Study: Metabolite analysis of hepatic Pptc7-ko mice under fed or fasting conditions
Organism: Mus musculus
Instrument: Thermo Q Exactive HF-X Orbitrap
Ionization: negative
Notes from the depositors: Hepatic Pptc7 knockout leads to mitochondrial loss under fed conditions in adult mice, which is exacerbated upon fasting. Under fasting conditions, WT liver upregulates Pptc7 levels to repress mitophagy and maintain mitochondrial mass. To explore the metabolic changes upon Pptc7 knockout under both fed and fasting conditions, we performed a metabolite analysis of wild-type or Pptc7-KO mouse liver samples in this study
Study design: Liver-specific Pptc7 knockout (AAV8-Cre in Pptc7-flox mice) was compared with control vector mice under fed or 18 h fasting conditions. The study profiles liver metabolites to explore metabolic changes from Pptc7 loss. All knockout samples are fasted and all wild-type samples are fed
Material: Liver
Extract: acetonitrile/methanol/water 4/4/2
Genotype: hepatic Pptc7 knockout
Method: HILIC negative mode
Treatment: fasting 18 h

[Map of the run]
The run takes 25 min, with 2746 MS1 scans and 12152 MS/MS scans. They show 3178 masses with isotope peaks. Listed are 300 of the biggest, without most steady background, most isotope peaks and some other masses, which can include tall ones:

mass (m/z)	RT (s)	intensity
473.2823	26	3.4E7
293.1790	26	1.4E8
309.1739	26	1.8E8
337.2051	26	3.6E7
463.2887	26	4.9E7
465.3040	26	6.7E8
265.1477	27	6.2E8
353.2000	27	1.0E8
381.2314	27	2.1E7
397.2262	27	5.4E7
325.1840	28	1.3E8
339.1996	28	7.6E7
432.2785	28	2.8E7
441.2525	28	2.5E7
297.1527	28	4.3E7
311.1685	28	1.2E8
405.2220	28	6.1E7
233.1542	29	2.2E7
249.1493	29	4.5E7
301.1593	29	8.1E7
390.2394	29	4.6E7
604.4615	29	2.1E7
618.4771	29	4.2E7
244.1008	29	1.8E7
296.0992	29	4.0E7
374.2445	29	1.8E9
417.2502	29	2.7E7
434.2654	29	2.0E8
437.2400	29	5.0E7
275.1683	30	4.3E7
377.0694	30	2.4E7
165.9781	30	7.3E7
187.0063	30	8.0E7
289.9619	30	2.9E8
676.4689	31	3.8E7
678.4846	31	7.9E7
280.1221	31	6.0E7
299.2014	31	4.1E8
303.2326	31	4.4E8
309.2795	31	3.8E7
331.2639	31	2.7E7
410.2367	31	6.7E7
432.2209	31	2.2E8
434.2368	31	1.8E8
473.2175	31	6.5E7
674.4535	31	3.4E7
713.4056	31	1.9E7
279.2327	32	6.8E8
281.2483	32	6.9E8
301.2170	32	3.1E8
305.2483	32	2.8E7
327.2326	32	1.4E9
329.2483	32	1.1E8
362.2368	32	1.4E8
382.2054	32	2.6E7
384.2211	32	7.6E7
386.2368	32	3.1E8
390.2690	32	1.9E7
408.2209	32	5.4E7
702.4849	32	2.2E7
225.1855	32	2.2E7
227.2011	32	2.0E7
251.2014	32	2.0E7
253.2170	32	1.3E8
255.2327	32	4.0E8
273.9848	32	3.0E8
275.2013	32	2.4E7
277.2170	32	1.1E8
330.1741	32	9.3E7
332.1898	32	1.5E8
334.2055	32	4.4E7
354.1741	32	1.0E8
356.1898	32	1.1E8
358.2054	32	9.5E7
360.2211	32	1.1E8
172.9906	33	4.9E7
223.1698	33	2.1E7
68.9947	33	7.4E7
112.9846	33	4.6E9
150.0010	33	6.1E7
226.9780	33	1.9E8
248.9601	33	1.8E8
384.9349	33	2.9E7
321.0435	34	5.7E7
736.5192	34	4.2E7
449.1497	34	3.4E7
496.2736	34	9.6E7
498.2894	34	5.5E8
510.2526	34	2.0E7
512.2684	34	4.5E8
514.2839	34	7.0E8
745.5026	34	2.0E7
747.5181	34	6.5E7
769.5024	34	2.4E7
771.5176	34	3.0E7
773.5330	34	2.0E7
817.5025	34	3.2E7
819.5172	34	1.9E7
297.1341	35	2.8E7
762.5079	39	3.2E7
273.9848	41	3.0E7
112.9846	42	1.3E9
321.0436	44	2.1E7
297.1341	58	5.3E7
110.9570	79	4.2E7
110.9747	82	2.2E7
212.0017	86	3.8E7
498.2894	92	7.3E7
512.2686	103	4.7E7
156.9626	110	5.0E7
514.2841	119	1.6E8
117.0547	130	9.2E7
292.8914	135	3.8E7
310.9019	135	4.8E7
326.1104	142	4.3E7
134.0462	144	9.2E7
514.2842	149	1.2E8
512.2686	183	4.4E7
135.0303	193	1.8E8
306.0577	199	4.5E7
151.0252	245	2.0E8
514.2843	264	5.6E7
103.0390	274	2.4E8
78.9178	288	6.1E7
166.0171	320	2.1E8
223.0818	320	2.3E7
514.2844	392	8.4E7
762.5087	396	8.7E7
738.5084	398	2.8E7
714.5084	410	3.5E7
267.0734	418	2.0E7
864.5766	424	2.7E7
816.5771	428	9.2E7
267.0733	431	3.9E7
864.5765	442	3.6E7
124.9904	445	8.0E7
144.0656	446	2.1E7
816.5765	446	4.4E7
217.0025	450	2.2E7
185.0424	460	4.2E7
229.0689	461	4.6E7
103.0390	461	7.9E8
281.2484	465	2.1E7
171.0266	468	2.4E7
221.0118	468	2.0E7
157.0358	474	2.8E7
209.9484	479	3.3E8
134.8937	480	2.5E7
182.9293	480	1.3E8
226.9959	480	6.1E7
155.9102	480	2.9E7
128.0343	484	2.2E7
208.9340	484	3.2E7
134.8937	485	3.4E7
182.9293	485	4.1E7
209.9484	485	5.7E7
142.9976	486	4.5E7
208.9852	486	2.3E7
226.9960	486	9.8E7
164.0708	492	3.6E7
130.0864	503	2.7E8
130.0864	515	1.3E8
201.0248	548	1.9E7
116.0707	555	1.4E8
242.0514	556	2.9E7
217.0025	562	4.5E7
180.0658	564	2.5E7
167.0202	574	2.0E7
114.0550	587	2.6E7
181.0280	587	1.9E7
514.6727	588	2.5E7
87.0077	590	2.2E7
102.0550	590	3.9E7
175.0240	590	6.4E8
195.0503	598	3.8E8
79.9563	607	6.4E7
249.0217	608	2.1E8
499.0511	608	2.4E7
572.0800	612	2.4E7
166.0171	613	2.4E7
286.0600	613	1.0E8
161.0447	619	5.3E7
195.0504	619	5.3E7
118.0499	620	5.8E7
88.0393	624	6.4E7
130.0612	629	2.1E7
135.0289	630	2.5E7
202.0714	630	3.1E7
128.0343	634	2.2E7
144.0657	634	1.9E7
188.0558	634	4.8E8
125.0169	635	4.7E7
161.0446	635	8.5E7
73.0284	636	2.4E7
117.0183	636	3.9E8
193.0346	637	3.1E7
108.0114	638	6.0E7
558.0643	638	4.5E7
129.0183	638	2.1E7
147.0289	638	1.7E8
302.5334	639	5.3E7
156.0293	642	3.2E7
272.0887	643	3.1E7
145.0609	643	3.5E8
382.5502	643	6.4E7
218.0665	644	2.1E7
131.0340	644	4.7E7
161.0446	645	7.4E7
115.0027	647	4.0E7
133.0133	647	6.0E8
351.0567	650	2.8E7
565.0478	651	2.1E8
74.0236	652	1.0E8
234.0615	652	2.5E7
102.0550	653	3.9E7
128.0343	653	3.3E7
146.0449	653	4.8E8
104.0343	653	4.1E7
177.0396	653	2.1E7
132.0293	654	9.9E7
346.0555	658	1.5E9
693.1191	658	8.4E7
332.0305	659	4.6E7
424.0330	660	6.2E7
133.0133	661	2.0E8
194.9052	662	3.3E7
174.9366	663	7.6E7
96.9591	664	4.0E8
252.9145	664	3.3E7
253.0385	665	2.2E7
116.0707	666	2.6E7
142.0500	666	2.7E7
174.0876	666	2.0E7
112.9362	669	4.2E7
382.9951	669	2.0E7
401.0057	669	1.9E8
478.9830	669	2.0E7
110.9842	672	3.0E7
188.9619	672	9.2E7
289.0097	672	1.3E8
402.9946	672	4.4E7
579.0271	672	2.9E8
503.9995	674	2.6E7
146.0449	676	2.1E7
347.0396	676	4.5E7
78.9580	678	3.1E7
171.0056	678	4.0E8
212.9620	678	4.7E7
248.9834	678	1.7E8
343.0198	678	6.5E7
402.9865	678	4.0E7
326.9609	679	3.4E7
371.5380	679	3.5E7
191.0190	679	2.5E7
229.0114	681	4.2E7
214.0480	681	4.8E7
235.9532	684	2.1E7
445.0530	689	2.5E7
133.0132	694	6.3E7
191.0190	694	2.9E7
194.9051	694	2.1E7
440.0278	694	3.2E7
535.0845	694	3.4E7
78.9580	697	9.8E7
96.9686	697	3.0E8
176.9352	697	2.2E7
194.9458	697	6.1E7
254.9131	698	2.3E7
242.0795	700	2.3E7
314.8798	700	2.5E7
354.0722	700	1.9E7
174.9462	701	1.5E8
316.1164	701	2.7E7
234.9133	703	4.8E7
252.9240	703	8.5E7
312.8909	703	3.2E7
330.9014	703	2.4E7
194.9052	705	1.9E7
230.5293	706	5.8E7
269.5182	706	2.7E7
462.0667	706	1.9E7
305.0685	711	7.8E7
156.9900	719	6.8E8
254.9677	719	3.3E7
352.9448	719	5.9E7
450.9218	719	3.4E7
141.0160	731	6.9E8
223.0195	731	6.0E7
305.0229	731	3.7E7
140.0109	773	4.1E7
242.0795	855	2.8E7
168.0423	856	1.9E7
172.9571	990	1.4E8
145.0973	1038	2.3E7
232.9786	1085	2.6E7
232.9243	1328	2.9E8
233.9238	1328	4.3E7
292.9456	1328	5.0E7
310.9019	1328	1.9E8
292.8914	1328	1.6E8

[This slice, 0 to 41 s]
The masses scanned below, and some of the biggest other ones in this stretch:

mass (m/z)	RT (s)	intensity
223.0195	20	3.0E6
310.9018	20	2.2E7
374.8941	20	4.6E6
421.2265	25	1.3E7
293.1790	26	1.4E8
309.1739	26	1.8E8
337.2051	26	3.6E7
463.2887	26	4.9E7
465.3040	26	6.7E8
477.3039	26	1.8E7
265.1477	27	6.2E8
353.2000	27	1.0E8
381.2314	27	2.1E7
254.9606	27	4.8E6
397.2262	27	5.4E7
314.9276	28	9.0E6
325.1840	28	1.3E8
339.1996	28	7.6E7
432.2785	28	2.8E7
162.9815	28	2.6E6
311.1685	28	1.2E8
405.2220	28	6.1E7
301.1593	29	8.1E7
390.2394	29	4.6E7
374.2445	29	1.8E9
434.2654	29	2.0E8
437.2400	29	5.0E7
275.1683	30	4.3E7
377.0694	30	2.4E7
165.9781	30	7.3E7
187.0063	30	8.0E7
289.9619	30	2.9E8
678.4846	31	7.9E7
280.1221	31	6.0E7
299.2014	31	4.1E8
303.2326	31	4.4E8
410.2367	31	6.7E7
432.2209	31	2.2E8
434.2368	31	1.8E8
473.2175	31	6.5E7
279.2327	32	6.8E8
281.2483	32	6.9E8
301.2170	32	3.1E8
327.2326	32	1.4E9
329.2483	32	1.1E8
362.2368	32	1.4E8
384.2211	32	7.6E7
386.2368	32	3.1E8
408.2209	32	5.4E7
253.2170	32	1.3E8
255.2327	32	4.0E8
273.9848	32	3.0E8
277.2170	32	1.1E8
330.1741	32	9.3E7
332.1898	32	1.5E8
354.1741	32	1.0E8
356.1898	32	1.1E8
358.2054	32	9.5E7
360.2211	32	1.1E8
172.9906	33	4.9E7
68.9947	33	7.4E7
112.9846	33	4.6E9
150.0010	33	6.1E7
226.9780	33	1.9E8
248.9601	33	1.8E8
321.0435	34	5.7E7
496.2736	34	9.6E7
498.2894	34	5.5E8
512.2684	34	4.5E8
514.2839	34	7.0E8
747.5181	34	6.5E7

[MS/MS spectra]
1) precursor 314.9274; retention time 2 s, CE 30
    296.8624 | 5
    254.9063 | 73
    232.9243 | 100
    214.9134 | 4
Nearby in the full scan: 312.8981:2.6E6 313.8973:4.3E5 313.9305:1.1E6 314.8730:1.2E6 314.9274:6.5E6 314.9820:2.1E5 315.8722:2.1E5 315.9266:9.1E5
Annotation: Likely inorganic or metal-containing ion.

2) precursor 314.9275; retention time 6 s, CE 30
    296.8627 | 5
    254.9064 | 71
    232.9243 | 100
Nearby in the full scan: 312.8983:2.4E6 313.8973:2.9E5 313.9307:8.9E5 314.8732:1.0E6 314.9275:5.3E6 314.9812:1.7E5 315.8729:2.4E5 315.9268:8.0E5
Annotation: Likely inorganic or metal-containing ion.

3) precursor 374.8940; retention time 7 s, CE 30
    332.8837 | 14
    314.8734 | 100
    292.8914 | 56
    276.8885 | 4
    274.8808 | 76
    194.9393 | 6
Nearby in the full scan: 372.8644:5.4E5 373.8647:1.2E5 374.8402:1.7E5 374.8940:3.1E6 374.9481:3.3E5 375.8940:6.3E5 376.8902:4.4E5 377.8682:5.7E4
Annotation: Likely inorganic or metal-containing ion.

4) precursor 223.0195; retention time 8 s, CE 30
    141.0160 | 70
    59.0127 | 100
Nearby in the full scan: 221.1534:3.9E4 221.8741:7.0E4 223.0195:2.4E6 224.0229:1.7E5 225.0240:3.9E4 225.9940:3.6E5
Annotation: Reads as salt cluster ion (C6H9O6Na2-).

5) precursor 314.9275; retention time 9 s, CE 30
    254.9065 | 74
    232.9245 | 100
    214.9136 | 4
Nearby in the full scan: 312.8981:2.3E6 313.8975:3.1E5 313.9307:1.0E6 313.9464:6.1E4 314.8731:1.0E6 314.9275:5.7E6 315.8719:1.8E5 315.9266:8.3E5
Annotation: Likely inorganic or metal-containing ion.

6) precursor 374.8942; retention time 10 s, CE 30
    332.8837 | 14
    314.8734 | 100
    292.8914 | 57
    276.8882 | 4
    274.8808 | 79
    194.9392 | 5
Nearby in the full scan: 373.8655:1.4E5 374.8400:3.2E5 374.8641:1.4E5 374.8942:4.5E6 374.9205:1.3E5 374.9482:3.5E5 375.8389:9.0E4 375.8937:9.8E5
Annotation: Likely inorganic or metal-containing ion.

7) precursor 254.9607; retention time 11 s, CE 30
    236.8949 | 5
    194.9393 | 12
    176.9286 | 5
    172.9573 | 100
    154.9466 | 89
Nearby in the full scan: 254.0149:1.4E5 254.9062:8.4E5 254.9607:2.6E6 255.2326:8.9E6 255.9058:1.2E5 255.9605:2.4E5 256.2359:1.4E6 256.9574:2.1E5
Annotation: Likely inorganic or metal-containing ion. The spectrum may be mixed.

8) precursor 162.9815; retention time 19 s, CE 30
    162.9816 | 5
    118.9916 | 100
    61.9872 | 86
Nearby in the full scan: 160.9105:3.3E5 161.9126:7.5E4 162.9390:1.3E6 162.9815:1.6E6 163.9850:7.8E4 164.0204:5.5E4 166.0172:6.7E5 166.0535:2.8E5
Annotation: Best ion formula, uncertain: C3F5O2-. This scan alone may not settle the call.
Peak formulas, by exact mass:
m/z 118.9916 C2F5- (CO2 lost)
m/z 162.9816 C3F5O2- (precursor)

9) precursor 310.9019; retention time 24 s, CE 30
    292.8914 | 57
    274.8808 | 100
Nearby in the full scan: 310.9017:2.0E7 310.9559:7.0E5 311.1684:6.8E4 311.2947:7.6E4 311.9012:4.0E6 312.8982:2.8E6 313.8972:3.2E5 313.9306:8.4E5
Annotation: Best ion formula, uncertain: C5H5Cl2O9S-. This ion alone may not settle the call.
Peak formulas, by exact mass:
m/z 274.8808 C5HCl2O7S- (2 H2O lost)
m/z 292.8914 C5H3Cl2O8S- (H2O lost)

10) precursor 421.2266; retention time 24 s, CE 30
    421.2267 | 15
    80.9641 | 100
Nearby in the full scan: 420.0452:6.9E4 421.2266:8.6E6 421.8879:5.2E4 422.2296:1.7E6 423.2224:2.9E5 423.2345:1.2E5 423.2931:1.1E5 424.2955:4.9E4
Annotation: Ion C20H37O7S-, likely [M-H]- of C20H38O7S; structure open. Likely class: Fatty Acyls.
Peak formulas, by exact mass:
m/z 80.9641 HO3S-
m/z 421.2267 C20H37O7S- (precursor)
Ranked candidates for C20H38O7S [M-H]-:
0.44 Docusate, CCCCC(CC)COC(=O)CC(C(=O)OCC(CC)CCCC)S(=O)(=O)O
0.13 1,4-dioctoxy-1,4-dioxobutane-2-sulfonic acid, CCCCCCCCOC(=O)CC(C(=O)OCCCCCCCC)S(=O)(=O)O
0.04 1,4-di(octan-3-yloxy)-1,4-dioxobutane-2-sulfonic acid, CCCCCC(CC)OC(=O)CC(C(=O)OC(CC)CCCCC)S(=O)(=O)O
0.03 1,4-di(octan-2-yloxy)-1,4-dioxobutane-2-sulfonic acid, CCCCCCC(C)OC(=O)CC(C(=O)OC(C)CCCCCC)S(=O)(=O)O
0.36 something else

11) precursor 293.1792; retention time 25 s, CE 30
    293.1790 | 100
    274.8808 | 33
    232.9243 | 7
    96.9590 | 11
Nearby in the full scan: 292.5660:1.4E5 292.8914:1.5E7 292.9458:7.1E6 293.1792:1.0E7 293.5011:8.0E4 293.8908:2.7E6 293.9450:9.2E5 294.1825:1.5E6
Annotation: Best ion formula, uncertain: C14H29O4S-. The spectrum may be mixed.

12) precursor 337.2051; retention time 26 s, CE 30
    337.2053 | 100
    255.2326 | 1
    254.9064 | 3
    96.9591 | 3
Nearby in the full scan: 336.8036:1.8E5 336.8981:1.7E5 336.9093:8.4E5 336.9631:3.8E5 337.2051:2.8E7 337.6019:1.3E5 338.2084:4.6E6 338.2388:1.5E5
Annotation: Best ion formula, uncertain: C16H33O5S-. This ion alone may not settle the call.
Peak formulas, by exact mass:
m/z 96.9591 HO4S-
m/z 255.2326 C16H31O2- (H2O3S lost)
m/z 337.2053 C16H33O5S- (precursor)

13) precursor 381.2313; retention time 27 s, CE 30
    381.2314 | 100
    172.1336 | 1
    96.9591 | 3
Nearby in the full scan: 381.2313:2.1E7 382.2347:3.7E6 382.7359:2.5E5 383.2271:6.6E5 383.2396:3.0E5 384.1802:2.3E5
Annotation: Best ion formula, uncertain: C18H37O6S-.
Peak formulas, by exact mass:
m/z 96.9591 HO4S-
m/z 381.2314 C18H37O6S- (precursor)

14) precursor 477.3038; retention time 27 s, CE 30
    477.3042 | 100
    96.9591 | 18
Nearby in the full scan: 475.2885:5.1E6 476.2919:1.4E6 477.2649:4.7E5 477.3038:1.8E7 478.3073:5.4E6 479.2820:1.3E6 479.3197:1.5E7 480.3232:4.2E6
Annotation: Ion C28H45O4S-, likely [M-H]- of C28H46O4S; structure open. Likely class: Steroids and steroid derivatives.
Peak formulas, by exact mass:
m/z 96.9591 HO4S-
m/z 477.3042 C28H45O4S- (precursor)
Ranked candidates for C28H46O4S [M-H]-:
0.10 C=C(CCC(C)C1CCC2C3=CCC4CC(OS(=O)(=O)O)CCC4(C)C3CCC21C)C(C)C (in silico)
0.04 C=CC(C)CCCC(C)C1CCC2C3CC=C4CC(OS(=O)(=O)O)CCC4(C)C3CCC12C
0.86 something else

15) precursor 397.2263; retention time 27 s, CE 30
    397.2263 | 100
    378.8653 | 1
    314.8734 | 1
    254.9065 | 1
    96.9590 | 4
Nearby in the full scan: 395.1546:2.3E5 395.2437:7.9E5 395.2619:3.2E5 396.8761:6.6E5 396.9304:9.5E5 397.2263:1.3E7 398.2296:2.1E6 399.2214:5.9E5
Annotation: Best ion formula, uncertain: C18H37O7S-. This scan alone may not settle the call.
Peak formulas, by exact mass:
m/z 96.9590 HO4S-
m/z 397.2263 C18H37O7S- (precursor)
Ranked candidates for C18H38O7S [M-H]-:
0.19 2-[2-(2-dodecoxyethoxy)ethoxy]ethyl hydrogen sulfate, CCCCCCCCCCCCOCCOCCOCCOS(=O)(=O)O
0.05 9,10,18-trihydroxyoctadecan-8-yl hydrogen sulfate, CCCCCCCC(OS(=O)(=O)O)C(O)C(O)CCCCCCCCO
0.03 1,10,11-trihydroxyoctadecan-9-yl hydrogen sulfate, CCCCCCCC(O)C(O)C(CCCCCCCCO)OS(=O)(=O)O
0.73 something else

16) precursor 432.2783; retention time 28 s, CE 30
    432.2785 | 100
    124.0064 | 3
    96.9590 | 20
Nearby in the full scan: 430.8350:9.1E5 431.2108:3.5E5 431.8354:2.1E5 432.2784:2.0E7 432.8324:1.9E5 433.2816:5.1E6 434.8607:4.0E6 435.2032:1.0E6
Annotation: Best ion formula, uncertain: C22H42NO5S-.
Peak formulas, by exact mass:
m/z 96.9590 HO4S-
m/z 124.0064 C2H6NO3S-
m/z 432.2785 C22H42NO5S- (precursor)

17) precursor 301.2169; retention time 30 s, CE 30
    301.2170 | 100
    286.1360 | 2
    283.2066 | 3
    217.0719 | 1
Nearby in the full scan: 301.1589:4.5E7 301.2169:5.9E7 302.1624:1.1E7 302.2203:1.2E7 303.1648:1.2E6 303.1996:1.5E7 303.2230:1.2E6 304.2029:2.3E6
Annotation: Ion formula C20H29O2-; adduct and structure open. This scan alone may not settle the call.

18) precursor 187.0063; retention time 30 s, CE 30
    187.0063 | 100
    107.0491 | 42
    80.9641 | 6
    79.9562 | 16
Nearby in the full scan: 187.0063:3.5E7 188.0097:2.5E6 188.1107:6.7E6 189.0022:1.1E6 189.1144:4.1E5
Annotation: Likely p-Cresol sulfate, Cc1ccc(OS(=O)(=O)O)cc1 (C7H8O4S, [M-H]-). Likely class: Organic sulfuric acids and derivatives.
Peak formulas, by exact mass:
m/z 80.9641 HO3S-
m/z 107.0491 C7H7O- from *Oc1ccc(C)cc1
m/z 187.0063 C7H7O4S- (precursor)
Ranked candidates for C7H8O4S [M-H]-:
0.74 p-Cresol sulfate, Cc1ccc(OS(=O)(=O)O)cc1
0.05 o-cresol sulfate, Cc1ccccc1OS(=O)(=O)O
0.21 something else

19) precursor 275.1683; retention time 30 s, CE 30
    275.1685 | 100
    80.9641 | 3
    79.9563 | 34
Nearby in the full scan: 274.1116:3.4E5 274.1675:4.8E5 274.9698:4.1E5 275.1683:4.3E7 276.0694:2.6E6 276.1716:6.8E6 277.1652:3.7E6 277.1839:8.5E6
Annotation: Tentatively tetradec-1-ene-1-sulfonic acid, CCCCCCCCCCCCC=CS(=O)(=O)O or a related isomer (C14H28O3S, [M-H]-). Likely class: Organic sulfonic acids and derivatives. This scan alone may not settle the call.
Peak formulas, by exact mass:
m/z 80.9641 HO3S-
m/z 275.1685 C14H27O3S- (precursor)
Ranked candidates for C14H28O3S [M-H]-:
0.40 tetradec-1-ene-1-sulfonic acid, CCCCCCCCCCCCC=CS(=O)(=O)O
0.60 something else

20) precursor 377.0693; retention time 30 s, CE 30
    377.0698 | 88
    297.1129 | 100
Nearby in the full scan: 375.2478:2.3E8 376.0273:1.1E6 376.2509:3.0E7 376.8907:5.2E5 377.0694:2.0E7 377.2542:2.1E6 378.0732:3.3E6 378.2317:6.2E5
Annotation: Ion formula C18H17O7S-; adduct and structure open. This scan alone may not settle the call.

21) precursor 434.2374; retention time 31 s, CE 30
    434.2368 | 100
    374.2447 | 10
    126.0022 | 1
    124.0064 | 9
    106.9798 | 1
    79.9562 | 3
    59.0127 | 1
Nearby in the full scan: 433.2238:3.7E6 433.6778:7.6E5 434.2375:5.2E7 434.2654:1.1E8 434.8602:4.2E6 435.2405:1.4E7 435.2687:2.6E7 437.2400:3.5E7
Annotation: Tentative formulas, best first: C24H36NO4S- 0.40. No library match. The spectrum may be mixed.

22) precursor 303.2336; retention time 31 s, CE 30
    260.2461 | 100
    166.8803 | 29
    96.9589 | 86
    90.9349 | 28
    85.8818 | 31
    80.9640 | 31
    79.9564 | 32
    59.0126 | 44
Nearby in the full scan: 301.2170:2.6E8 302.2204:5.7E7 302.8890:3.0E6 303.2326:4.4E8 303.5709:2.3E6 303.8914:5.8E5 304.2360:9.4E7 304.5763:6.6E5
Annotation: Ion formula C20H31O2-; adduct and structure open. This scan alone may not settle the call. Some main peaks are unassigned, so the spectrum may be mixed.

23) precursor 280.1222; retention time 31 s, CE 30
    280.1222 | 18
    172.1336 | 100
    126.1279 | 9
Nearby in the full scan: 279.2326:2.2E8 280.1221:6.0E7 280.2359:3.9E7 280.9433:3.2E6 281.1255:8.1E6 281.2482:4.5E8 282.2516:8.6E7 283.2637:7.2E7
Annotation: Ion formula C11H22NO5S-; adduct and structure open. Likely class: Fatty Acyls.
Peak formulas, by exact mass:
m/z 126.1279 C8H16N-
m/z 172.1336 C9H18NO2-
m/z 280.1222 C11H22NO5S- (precursor)

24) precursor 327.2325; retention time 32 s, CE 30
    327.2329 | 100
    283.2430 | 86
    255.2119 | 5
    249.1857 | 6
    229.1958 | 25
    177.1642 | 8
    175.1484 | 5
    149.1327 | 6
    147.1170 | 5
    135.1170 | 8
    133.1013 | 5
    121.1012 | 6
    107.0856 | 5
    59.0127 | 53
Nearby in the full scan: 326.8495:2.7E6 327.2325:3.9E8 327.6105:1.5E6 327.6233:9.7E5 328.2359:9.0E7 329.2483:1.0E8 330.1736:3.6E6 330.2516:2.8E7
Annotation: C22H32O2, seen as [M-H]-: FA 22:6. Belongs to fatty acid.
Peak formulas, by exact mass:
m/z 59.0127 C2H3O2-
m/z 107.0856 C8H11-
m/z 121.1012 C9H13-
m/z 133.1013 C10H13-
m/z 135.1170 C10H15-
m/z 147.1170 C11H15-
m/z 149.1327 C11H17-
m/z 175.1484 C13H19-
m/z 177.1642 C13H21-
m/z 229.1958 C17H25- (C5H6O2 lost)
m/z 249.1857 C16H25O2- (C6H6 lost)
m/z 327.2329 C22H31O2- (precursor)

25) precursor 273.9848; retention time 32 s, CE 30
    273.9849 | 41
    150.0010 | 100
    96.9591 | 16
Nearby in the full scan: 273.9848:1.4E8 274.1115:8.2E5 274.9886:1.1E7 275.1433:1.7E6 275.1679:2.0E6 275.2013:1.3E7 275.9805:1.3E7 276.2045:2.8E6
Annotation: Ion C9H8NO5S2-, likely [M-H]- of C9H9NO5S2; structure open.
Peak formulas, by exact mass:
m/z 96.9591 HO4S-
m/z 150.0010 C7H4NOS-
m/z 273.9849 C9H8NO5S2- (precursor)
Ranked candidates for C9H9NO5S2 [M-H]-:
0.08 O=c1c2ccccc2sn1CCOS(=O)(=O)O (in silico)
0.04 O=c1sc2ccccc2n1CCOS(=O)(=O)O (in silico)
0.88 something else

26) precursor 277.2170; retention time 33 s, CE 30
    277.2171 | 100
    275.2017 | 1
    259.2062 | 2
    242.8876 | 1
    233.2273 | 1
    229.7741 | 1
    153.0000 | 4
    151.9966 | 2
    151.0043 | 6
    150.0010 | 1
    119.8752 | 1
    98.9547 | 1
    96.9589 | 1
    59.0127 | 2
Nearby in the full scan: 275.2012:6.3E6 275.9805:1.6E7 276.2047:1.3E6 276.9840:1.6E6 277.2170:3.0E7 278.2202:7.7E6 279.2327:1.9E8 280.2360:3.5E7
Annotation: Ion formula C18H29O2-; adduct and structure open.

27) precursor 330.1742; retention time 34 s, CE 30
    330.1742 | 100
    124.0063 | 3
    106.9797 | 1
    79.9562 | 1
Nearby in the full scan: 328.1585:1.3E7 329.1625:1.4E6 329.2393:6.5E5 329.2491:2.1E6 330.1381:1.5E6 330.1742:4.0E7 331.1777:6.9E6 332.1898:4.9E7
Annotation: A weak lead: FA 14:2 amide of taurine, C16H29NO4S, [M-H]-.
Peak formulas, by exact mass:
m/z 106.9797 C2H3O3S-
m/z 124.0063 C2H6NO3S-
m/z 330.1742 C16H28NO4S- (precursor)

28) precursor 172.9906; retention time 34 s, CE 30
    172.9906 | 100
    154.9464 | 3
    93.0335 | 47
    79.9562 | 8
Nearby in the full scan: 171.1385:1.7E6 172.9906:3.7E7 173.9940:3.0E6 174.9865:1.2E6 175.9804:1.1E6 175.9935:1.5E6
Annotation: C6H6O4S, seen as [M-H]-; assigned to Phenylsulfate, O=S(=O)(O)Oc1ccccc1.
Peak formulas, by exact mass:
m/z 93.0335 C6H5O- from *Oc1ccccc1
m/z 172.9906 C6H5O4S- (precursor)
Ranked candidates for C6H6O4S [M-H]-:
0.91 Phenylsulfate, O=S(=O)(O)Oc1ccccc1
0.09 something else

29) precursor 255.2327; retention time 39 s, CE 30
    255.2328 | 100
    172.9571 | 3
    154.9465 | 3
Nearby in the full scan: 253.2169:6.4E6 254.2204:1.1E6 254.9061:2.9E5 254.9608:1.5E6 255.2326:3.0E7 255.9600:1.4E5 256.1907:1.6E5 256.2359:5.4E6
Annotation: Best ion formula, uncertain: C16H31O2-. May be an in-source fragment.

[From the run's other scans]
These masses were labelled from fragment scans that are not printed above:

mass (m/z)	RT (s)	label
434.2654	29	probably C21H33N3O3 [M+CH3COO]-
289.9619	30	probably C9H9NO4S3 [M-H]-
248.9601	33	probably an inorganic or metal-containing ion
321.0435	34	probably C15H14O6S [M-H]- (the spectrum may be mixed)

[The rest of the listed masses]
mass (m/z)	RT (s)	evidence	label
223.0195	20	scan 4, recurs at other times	probably a salt cluster ion (perhaps background, or a peak's tail)
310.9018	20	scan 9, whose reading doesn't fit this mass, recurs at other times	not assigned (perhaps background, or a peak's tail)
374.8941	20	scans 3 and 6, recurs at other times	probably an inorganic or metal-containing ion (perhaps background, or a peak's tail)
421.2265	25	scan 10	probably C20H38O7S [M-H]-
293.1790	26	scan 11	tentatively C14H29O4S- (the spectrum may be mixed)
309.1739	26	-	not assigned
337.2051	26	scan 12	tentatively C16H33O5S-
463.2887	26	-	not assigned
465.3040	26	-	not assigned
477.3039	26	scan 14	probably C28H46O4S [M-H]-
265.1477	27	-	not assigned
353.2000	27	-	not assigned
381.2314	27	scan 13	tentatively C18H37O6S-
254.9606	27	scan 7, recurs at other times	probably an inorganic or metal-containing ion (perhaps background, or a peak's tail)
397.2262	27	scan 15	tentatively C18H37O7S-
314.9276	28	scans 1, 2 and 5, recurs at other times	probably an inorganic or metal-containing ion (perhaps background, or a peak's tail)
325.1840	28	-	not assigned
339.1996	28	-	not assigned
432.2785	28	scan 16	tentatively C22H42NO5S-
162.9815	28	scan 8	tentatively C3F5O2-
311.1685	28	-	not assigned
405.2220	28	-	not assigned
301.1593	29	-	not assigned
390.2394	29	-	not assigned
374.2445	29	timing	probably [M-H]- of the molecule that gives 434.2654 (C21H33N3O3)
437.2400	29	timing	probably [M+NO3]- of the molecule that gives 434.2654 (C21H33N3O3)
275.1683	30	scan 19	tentatively tetradec-1-ene-1-sulfonic acid or an isomer, C14H28O3S [M-H]-, usually a lab contaminant
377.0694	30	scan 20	probably C18H17O7S-
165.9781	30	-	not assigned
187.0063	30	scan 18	likely p-Cresol sulfate, C7H8O4S [M-H]-
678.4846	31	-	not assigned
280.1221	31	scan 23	C11H22NO5S-
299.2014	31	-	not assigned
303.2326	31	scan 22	probably C20H31O2- (the spectrum may be mixed)
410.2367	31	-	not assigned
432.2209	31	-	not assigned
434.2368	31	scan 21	not assigned
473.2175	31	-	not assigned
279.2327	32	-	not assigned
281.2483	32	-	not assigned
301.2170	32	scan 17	probably C20H29O2-
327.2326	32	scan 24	putatively FA 22:6, C22H32O2 [M-H]-
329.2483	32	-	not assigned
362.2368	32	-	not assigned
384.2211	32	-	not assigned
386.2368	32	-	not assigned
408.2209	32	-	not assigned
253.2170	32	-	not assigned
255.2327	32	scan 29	tentatively C16H31O2-
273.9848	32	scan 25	probably C9H9NO5S2 [M-H]-
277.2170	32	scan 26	probably C18H29O2-
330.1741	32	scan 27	tentatively FA 14:2 amide of taurine, C16H29NO4S [M-H]-
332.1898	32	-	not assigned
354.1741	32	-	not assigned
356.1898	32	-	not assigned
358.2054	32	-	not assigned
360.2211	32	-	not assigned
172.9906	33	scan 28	Phenylsulfate, C6H6O4S [M-H]-
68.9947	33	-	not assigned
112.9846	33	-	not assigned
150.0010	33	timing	probably an in-source fragment of the molecule that gives 273.9848 (C9H9NO5S2)
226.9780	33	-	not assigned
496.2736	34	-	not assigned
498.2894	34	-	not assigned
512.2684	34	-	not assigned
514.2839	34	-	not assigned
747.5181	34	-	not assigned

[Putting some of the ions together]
- At 29 s, 3 masses probably come from one molecule, C21H33N3O3: 434.2654 [M+CH3COO]-, 374.2445 [M-H]- and 437.2400 [M+NO3]-.
- At 32 s, 2 masses probably come from one molecule, C9H9NO5S2: 273.9848 [M-H]- and 150.0010 fragment.